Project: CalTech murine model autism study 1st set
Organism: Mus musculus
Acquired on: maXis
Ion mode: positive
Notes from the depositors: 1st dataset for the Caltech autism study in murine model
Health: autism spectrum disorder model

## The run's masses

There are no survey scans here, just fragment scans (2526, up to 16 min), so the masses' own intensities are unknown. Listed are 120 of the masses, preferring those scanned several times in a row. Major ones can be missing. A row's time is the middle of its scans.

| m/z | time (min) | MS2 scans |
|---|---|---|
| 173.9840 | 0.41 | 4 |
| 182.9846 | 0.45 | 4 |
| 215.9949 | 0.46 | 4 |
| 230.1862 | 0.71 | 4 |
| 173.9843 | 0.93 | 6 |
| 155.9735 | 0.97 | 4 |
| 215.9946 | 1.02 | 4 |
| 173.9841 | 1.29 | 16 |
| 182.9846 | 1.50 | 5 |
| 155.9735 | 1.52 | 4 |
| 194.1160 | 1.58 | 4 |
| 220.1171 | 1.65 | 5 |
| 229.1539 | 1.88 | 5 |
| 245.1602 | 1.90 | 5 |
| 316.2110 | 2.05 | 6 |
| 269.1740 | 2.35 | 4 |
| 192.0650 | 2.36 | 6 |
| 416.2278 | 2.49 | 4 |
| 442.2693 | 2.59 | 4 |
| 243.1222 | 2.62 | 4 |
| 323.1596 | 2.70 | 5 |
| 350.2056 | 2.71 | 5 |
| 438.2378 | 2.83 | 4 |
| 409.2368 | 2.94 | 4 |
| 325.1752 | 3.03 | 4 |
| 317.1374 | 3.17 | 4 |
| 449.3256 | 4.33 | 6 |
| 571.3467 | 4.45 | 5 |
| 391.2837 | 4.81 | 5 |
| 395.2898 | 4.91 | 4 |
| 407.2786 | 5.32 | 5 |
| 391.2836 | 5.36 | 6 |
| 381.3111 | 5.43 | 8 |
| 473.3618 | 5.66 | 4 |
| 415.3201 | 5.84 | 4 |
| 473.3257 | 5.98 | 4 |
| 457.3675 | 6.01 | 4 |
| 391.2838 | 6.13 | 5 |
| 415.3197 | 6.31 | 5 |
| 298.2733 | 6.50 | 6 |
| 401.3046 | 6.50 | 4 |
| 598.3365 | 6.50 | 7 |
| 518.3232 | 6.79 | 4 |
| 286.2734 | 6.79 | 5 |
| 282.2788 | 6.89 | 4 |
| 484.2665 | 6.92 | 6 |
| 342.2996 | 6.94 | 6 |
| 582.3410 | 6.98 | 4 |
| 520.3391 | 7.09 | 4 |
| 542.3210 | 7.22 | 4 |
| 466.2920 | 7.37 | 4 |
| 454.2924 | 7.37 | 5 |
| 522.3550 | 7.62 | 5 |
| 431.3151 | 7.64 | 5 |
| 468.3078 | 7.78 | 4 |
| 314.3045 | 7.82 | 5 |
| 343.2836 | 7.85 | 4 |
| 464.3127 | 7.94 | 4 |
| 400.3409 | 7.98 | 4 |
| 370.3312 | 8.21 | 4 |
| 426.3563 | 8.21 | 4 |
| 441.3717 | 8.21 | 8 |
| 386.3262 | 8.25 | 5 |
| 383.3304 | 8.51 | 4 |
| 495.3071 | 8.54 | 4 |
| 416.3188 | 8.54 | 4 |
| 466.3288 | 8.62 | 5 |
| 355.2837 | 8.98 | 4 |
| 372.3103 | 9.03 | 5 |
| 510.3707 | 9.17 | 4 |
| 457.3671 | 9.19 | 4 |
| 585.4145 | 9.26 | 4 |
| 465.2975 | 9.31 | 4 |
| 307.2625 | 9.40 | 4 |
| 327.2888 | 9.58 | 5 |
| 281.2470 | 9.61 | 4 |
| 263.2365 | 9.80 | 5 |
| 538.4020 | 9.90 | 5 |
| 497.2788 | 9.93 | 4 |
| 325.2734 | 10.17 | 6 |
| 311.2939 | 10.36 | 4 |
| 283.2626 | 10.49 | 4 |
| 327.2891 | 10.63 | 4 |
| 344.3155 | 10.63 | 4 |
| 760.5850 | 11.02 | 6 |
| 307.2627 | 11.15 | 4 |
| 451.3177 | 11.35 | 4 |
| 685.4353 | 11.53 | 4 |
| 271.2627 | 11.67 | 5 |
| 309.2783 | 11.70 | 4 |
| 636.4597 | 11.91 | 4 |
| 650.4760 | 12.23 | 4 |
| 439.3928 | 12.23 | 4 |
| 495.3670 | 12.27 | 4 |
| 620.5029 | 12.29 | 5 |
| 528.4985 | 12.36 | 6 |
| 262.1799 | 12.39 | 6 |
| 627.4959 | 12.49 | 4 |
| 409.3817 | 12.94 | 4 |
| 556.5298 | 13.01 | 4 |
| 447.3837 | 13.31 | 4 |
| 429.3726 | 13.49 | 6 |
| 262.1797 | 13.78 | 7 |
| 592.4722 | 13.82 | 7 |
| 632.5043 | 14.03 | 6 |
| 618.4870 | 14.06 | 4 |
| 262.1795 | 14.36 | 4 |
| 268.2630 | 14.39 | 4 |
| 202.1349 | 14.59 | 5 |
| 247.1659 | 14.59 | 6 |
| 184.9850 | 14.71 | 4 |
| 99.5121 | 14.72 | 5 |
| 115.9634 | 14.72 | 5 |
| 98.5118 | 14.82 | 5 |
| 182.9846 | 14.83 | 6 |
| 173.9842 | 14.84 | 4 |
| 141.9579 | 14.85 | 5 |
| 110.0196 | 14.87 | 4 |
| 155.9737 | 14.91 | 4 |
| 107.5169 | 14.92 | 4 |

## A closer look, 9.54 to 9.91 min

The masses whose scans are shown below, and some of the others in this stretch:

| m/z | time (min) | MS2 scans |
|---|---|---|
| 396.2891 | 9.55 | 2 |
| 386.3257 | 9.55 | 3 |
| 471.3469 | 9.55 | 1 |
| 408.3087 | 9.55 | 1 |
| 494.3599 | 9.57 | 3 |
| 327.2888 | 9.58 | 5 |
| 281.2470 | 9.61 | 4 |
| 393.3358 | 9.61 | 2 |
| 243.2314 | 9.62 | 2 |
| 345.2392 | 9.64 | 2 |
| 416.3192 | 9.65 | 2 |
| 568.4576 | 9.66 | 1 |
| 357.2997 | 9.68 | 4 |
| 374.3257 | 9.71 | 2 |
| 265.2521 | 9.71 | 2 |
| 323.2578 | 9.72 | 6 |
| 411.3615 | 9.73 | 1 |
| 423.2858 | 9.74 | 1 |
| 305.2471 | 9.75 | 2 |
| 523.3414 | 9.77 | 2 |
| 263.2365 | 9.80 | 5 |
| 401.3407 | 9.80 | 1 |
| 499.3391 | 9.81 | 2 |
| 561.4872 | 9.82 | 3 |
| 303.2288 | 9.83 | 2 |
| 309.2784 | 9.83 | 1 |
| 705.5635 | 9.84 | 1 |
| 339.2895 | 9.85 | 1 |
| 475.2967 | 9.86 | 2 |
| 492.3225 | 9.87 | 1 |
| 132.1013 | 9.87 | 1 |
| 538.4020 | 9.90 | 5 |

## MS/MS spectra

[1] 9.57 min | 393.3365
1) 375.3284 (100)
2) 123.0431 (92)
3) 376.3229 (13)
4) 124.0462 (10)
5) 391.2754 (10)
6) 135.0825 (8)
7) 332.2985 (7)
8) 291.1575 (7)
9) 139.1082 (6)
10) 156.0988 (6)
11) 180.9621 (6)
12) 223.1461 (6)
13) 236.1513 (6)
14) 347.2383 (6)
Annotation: Tentative composition C25H45O3+. This scan alone may not settle the call.

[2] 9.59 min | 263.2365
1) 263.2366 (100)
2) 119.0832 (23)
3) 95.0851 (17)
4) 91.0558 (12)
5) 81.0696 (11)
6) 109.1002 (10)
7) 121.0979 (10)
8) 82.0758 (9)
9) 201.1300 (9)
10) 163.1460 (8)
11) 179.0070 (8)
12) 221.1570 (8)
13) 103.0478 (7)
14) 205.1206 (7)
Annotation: Composition C18H31O+; not identified further.

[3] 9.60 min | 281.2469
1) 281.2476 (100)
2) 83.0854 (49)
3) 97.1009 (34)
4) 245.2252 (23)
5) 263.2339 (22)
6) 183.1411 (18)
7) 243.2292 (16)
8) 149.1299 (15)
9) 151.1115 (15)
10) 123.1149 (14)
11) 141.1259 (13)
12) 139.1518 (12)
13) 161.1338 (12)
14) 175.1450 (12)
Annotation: Composition C18H33O2+; not identified further. This scan alone may not settle the call.

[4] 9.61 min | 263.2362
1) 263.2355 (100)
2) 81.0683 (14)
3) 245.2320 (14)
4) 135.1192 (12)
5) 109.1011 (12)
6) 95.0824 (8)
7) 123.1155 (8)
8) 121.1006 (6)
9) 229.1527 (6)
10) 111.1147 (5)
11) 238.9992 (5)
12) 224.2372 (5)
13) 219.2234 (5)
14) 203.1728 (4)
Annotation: Composition C18H31O+; not identified further.

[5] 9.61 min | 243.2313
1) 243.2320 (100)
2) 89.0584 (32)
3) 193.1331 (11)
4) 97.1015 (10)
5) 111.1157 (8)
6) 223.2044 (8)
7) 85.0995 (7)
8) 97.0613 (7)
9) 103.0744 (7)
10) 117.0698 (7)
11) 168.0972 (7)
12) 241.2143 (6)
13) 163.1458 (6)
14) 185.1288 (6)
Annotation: Composition C15H31O2+; not identified further.

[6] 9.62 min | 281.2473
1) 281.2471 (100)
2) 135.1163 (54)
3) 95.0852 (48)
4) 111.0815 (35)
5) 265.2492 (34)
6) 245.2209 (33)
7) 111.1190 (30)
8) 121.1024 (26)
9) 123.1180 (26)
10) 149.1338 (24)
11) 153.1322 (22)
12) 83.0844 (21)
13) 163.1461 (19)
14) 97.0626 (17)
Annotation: Composition C18H33O2+; not identified further.

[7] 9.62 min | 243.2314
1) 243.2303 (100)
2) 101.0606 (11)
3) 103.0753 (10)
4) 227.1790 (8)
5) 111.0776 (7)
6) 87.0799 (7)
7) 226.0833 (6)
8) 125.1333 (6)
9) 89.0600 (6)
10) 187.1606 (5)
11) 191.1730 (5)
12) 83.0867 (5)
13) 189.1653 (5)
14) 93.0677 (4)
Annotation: Likely formula C15H30O2 ([M+H]+, ion C15H31O2+).

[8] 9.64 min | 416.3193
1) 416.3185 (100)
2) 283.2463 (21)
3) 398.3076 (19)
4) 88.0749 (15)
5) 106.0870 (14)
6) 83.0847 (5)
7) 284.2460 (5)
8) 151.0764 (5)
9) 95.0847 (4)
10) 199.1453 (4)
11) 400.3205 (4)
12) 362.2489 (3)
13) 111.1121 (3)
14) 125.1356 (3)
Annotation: Tentative composition C23H46NO3S+. Estimated probability 0.59.
Peak formulas, by exact mass: m/z 83.0847 C6H11+ | m/z 88.0749 C4H10NO+ | m/z 95.0847 C7H11+ | m/z 106.0870 C4H12NO2+ | m/z 283.2463 C18H35S+ loss of C5H11NO3 | m/z 398.3076 C23H44NO2S+ loss of H2O | m/z 416.3185 C23H46NO3S+ (precursor)

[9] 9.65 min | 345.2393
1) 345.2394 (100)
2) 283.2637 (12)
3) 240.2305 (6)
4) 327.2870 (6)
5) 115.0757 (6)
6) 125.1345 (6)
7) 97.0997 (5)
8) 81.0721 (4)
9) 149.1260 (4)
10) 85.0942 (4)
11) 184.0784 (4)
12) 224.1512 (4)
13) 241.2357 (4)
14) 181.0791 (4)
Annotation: Tentative composition C20H34NaO3+. This scan alone may not settle the call.

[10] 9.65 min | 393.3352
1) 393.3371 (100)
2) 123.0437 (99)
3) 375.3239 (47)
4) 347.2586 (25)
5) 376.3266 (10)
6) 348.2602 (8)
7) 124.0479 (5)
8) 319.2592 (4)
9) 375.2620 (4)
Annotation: Composition C25H45O3+; not identified further. This scan alone may not settle the call. Estimated probability 0.91.
Peak formulas, by exact mass: m/z 123.0437 C7H7O2+ | m/z 375.3239 C25H43O2+ loss of H2O | m/z 393.3371 C25H45O3+ (precursor)

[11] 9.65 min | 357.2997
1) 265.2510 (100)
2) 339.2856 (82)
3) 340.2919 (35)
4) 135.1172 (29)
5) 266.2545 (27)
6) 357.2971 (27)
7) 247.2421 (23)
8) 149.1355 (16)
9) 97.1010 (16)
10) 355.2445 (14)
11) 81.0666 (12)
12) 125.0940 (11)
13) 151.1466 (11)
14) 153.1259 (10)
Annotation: Composition C21H41O4+; not identified further. This scan alone may not settle the call.

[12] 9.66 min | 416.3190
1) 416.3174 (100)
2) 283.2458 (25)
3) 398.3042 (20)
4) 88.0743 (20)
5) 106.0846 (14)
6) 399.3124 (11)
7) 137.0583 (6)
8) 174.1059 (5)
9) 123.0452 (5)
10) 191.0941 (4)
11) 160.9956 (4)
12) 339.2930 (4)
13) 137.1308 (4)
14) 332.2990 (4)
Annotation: Tentative composition C23H46NO3S+.

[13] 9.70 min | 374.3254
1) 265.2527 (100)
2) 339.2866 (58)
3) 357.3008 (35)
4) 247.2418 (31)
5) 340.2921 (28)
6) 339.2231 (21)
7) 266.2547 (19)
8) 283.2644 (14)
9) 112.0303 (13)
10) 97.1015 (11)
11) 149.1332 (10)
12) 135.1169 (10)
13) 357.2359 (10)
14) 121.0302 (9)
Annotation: Likely formula C21H40O4 ([M+NH4]+, ion C21H44NO4+). This scan alone may not settle the call. Estimated probability 0.72.
Peak formulas, by exact mass: m/z 97.1015 C7H13+ | m/z 135.1169 C10H15+ | m/z 247.2418 C18H31+ | m/z 265.2527 C18H33O+ | m/z 357.3008 C21H41O4+ loss of NH3

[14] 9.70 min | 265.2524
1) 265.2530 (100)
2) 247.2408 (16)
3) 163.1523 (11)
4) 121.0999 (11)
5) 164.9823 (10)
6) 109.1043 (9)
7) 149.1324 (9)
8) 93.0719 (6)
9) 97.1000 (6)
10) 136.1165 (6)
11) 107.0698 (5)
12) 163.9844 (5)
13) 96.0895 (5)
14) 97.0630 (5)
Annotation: Composition C18H33O+; not identified further. Possibly formed in the source.

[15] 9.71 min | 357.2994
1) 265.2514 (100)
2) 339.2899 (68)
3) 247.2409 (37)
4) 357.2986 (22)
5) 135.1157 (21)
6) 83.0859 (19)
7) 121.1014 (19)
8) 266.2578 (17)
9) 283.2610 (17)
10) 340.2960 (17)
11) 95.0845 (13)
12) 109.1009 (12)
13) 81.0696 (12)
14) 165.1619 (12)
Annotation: Appears at about the same time as scan 13, and together they fit one molecule, C21H40O4, as [M+NH4]+ there and [M+H]+ here. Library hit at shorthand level: MG 18:1 | C21H40O4 | [M+H]+.
Peak formulas, by exact mass: m/z 81.0696 C6H9+ | m/z 83.0859 C6H11+ | m/z 95.0845 C7H11+ | m/z 109.1009 C8H13+ | m/z 121.1014 C9H13+ | m/z 135.1157 C10H15+ | m/z 247.2409 C18H31+ | m/z 265.2514 C18H33O+ loss of C3H8O3 | m/z 283.2610 C18H35O2+ loss of C3H6O2 | m/z 339.2899 C21H39O3+ loss of H2O | m/z 357.2986 C21H41O4+ (precursor)

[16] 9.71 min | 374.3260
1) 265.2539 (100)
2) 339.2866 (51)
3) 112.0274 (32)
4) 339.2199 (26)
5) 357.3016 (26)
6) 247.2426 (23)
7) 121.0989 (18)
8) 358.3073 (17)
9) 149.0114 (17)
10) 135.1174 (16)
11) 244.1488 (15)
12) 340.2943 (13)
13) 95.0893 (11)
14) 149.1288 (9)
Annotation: Comes out with scan 15, and together they fit one molecule, C21H40O4, as [M+H]+ there and [M+NH4]+ here. The ion is then C21H44NO4+.

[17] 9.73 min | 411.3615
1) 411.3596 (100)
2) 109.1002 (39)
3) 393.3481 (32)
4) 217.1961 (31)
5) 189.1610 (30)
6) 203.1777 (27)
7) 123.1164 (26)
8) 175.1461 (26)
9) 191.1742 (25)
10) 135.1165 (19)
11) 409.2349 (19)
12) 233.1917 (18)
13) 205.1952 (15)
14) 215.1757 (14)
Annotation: Composition C29H47O+; not identified further. This scan alone may not settle the call.

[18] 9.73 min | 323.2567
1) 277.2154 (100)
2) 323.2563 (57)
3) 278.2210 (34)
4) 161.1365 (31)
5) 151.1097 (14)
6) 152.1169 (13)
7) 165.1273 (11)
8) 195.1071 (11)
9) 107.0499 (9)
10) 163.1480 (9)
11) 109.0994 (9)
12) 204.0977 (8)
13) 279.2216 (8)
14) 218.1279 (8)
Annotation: Likely formula C20H34O3 ([M+H]+, ion C20H35O3+). Estimated probability 0.81. Likely class: Fatty Acyls.
Peak formulas, by exact mass: m/z 163.1480 C12H19+ loss of C8H16O3 | m/z 165.1273 C11H17O+ loss of C9H18O2 | m/z 277.2154 C18H29O2+ loss of C2H6O | m/z 323.2563 C20H35O3+ (precursor)

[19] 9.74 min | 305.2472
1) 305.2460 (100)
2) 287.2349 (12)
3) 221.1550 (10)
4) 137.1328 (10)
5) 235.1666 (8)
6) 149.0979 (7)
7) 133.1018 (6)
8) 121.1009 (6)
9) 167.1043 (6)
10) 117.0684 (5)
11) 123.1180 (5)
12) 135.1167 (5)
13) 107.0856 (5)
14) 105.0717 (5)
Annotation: Composition C20H33O2+; not identified further.

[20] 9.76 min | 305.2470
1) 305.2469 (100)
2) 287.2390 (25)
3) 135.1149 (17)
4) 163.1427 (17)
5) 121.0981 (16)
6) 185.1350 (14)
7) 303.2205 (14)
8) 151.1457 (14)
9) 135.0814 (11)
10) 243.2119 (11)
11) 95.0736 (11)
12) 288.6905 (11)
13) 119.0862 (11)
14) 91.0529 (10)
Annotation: Composition C20H33O2+; not identified further.

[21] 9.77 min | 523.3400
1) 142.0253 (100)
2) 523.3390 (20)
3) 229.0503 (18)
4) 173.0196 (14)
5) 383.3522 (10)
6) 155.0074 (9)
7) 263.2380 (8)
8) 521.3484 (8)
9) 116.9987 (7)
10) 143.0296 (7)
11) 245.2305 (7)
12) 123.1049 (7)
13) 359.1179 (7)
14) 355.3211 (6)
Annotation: Unknown.

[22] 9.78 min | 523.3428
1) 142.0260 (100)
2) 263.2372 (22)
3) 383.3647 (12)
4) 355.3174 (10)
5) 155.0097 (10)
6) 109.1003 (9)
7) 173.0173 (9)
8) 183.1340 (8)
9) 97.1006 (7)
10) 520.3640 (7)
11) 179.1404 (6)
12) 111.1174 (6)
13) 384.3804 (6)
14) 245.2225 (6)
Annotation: Low-mass fragments fit 111.1174 C8H15+, 109.1003 C8H13+, 97.1006 C7H13+.

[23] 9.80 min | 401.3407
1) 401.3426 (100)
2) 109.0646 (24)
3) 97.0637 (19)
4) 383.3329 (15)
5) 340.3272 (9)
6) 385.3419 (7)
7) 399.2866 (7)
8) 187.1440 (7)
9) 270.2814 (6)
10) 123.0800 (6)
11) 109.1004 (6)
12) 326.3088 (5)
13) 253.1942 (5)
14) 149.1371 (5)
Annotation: Composition C27H45O2+; not identified further.

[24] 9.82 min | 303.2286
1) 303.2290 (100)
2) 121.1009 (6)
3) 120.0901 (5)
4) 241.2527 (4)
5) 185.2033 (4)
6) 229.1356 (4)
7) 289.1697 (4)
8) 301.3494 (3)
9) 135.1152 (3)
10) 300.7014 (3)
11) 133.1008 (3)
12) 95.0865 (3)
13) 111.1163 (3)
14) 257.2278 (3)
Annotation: Tentative composition C18H32NaO2+. This scan alone may not settle the call.

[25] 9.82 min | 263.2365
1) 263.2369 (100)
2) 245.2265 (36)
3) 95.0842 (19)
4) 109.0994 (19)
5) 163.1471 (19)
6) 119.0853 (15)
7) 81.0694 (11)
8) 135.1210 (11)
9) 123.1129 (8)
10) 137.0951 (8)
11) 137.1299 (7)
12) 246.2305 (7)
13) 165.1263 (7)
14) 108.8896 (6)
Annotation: Composition C18H31O+; not identified further. This scan alone may not settle the call.

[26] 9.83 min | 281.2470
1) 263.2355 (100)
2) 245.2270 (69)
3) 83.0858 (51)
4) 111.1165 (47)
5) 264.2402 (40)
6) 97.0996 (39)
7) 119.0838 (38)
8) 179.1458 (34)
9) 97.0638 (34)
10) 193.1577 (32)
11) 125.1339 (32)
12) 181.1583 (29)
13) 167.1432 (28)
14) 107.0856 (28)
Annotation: Likely formula C18H32O2 ([M+H]+, ion C18H33O2+). Estimated probability 0.82. Likely class: Fatty Acyls.
Peak formulas, by exact mass: m/z 83.0858 C6H11+ loss of C12H22O2 | m/z 97.0638 C6H9O+ loss of C12H24O | m/z 107.0856 C8H11+ loss of C10H22O2 | m/z 111.1165 C8H15+ loss of C10H18O2 | m/z 167.1432 C11H19O+ loss of C7H14O | m/z 181.1583 C12H21O+ loss of C6H12O | m/z 193.1577 C13H21O+ loss of C5H12O | m/z 245.2270 C18H29+ loss of 2 H2O | m/z 263.2355 C18H31O+ loss of H2O

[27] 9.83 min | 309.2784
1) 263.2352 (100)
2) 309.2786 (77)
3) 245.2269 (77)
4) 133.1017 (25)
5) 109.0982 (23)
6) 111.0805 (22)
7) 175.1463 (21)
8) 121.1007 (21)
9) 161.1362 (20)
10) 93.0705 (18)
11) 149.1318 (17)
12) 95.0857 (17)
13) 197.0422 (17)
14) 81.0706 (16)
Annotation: Composition C20H37O2+; not identified further. Estimated probability 1.00. Likely class: Fatty Acyls.
Peak formulas, by exact mass: m/z 81.0706 C6H9+ | m/z 93.0705 C7H9+ | m/z 95.0857 C7H11+ | m/z 111.0805 C7H11O+ loss of C13H26O | m/z 121.1007 C9H13+ loss of C11H24O2 | m/z 133.1017 C10H13+ | m/z 149.1318 C11H17+ loss of C9H20O2 | m/z 245.2269 C18H29+ | m/z 263.2352 C18H31O+ loss of C2H6O | m/z 309.2786 C20H37O2+ (precursor)

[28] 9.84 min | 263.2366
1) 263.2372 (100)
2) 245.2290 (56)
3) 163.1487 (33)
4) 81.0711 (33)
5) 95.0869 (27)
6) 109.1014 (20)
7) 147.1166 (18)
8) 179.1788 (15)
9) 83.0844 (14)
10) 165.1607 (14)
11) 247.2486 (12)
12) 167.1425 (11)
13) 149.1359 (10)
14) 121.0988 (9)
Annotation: Composition C18H31O+; not identified further. Possibly formed in the source.

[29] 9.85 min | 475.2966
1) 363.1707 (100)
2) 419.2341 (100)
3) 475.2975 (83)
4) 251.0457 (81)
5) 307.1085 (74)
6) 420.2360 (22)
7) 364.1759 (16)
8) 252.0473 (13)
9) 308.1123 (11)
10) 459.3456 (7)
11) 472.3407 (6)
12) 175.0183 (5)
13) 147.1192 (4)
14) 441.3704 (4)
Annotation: Likely formula C28H43O4P ([M+H]+, ion C28H44O4P+). Estimated probability 0.87.
Peak formulas, by exact mass: m/z 251.0457 C12H12O4P+ | m/z 307.1085 C16H20O4P+ loss of C12H24 | m/z 363.1707 C20H28O4P+ loss of C8H16 | m/z 419.2341 C24H36O4P+ loss of C4H8 | m/z 475.2975 C28H44O4P+ (precursor)

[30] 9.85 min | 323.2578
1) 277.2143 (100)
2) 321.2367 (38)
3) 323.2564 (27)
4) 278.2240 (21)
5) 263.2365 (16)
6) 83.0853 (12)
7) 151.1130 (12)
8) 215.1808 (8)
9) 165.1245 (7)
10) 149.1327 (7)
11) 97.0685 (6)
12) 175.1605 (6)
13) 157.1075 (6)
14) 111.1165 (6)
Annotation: Likely formula C20H34O3 ([M+H]+, ion C20H35O3+). Estimated probability 0.80. Likely class: Fatty Acyls.
Peak formulas, by exact mass: m/z 83.0853 C6H11+ | m/z 111.1165 C8H15+ | m/z 149.1327 C11H17+ loss of C9H18O3 | m/z 263.2365 C18H31O+ loss of C2H4O2 | m/z 277.2143 C18H29O2+ loss of C2H6O | m/z 278.2240 C18H30O2+• | m/z 323.2564 C20H35O3+ (precursor)
Candidates for C20H34O3 [M+H]+, with the chance of each: ethyl 9-(5-butyl-3-methylfuran-2-yl)nonanoate, CCCCc1cc(C)c(CCCCCCCCC(=O)OCC)o1, p=0.18 | none of these, p=0.82

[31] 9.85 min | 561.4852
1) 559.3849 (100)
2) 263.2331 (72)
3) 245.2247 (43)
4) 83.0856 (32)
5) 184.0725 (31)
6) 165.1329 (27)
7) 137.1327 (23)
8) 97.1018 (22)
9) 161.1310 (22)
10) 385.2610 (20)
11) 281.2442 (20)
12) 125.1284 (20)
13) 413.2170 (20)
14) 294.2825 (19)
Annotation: Low-mass fragments fit 137.1327 C10H17+, 97.1018 C7H13+, 83.0856 C6H11+.

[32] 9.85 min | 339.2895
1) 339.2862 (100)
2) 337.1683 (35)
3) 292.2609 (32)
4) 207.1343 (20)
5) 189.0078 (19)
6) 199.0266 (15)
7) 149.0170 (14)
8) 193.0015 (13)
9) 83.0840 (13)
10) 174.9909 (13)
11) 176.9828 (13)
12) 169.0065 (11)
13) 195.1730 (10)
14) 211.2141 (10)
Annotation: No annotation.

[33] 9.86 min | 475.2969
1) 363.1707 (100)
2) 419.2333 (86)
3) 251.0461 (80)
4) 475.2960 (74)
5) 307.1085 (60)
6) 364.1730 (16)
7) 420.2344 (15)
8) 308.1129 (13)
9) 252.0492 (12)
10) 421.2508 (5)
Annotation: Likely formula C28H43O4P ([M+H]+, ion C28H44O4P+). Estimated probability 0.88. Likely class: Organic phosphoric acids and derivatives.
Peak formulas, by exact mass: m/z 251.0461 C12H12O4P+ | m/z 307.1085 C16H20O4P+ loss of C12H24 | m/z 363.1707 C20H28O4P+ loss of C8H16 | m/z 419.2333 C24H36O4P+ loss of C4H8 | m/z 421.2508 C24H38O4P+ loss of C4H6 | m/z 475.2960 C28H44O4P+ (precursor)

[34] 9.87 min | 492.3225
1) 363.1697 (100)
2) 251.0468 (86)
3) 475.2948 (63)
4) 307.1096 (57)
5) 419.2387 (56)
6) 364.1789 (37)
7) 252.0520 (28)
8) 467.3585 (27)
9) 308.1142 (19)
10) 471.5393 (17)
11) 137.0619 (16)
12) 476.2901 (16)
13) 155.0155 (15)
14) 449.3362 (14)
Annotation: Elutes with scan 29, and together they fit one molecule, C28H43O4P, as [M+H]+ there and [M+NH4]+ here. Going by this scan only: Tentative composition C30H42N3O3+.

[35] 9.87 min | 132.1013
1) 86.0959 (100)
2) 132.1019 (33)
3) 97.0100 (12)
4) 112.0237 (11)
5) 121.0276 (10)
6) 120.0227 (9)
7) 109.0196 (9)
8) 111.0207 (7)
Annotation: Tentatively Leucine, CC(C)CC(N)C(=O)O or a related isomer (C6H13NO2, [M+H]+). Estimated probability 0.57. Likely class: Carboxylic acids and derivatives. This scan alone may not settle the call.
Peak formulas, by exact mass: m/z 86.0959 C5H12N+ loss of CH2O2 | m/z 132.1019 C6H14NO2+ (precursor)

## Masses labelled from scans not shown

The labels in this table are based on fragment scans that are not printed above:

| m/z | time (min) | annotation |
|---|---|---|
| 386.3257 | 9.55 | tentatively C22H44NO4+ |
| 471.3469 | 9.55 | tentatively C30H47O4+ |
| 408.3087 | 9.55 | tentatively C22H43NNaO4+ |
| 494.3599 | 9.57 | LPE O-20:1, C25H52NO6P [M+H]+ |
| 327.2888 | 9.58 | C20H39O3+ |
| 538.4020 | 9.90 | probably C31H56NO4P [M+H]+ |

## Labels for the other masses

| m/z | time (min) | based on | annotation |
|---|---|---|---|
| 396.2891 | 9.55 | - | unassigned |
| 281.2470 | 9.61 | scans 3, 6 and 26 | probably C18H32O2 [M+H]+ |
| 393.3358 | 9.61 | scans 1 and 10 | tentatively C25H45O3+ |
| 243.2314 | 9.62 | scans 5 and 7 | probably C15H30O2 [M+H]+ |
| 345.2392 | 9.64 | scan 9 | tentatively C20H34NaO3+ |
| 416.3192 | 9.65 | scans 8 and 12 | tentatively C23H46NO3S+ |
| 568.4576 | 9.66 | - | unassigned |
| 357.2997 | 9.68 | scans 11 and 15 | putatively MG 18:1, C21H40O4 [M+H]+ |
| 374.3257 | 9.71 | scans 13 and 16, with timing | probably [M+NH4]+ of the molecule that gives 357.2997 (putatively MG 18:1) |
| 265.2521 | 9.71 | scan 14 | probably C18H33O+ |
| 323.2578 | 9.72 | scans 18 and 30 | probably C20H34O3 [M+H]+ |
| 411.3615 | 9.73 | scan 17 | probably C29H47O+ |
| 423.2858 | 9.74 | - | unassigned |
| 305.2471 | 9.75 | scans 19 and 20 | probably C20H33O2+ |
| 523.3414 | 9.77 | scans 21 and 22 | unassigned |
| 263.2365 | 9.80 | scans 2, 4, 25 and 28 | probably C18H31O+ |
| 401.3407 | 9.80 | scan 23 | probably C27H45O2+ |
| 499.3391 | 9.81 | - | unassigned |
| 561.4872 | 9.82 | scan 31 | unassigned |
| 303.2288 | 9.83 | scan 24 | tentatively C18H32NaO2+ |
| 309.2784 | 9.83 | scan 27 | C20H37O2+ |
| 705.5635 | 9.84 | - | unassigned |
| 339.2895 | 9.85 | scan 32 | unassigned |
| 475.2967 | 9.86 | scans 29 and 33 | probably C28H43O4P [M+H]+ |
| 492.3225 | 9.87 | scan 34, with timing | tentatively C30H42N3O3+, though it may just be [M+NH4]+ of the molecule that gives 475.2967 (C28H43O4P) |
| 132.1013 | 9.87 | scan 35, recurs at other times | tentatively Leucine or an isomer, C6H13NO2 [M+H]+ (perhaps background, or a peak's tail) |

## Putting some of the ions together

- At 9.68 min, 2 masses probably come from one molecule, putatively MG 18:1 (C21H40O4): 357.2997 [M+H]+ and 374.3257 [M+NH4]+.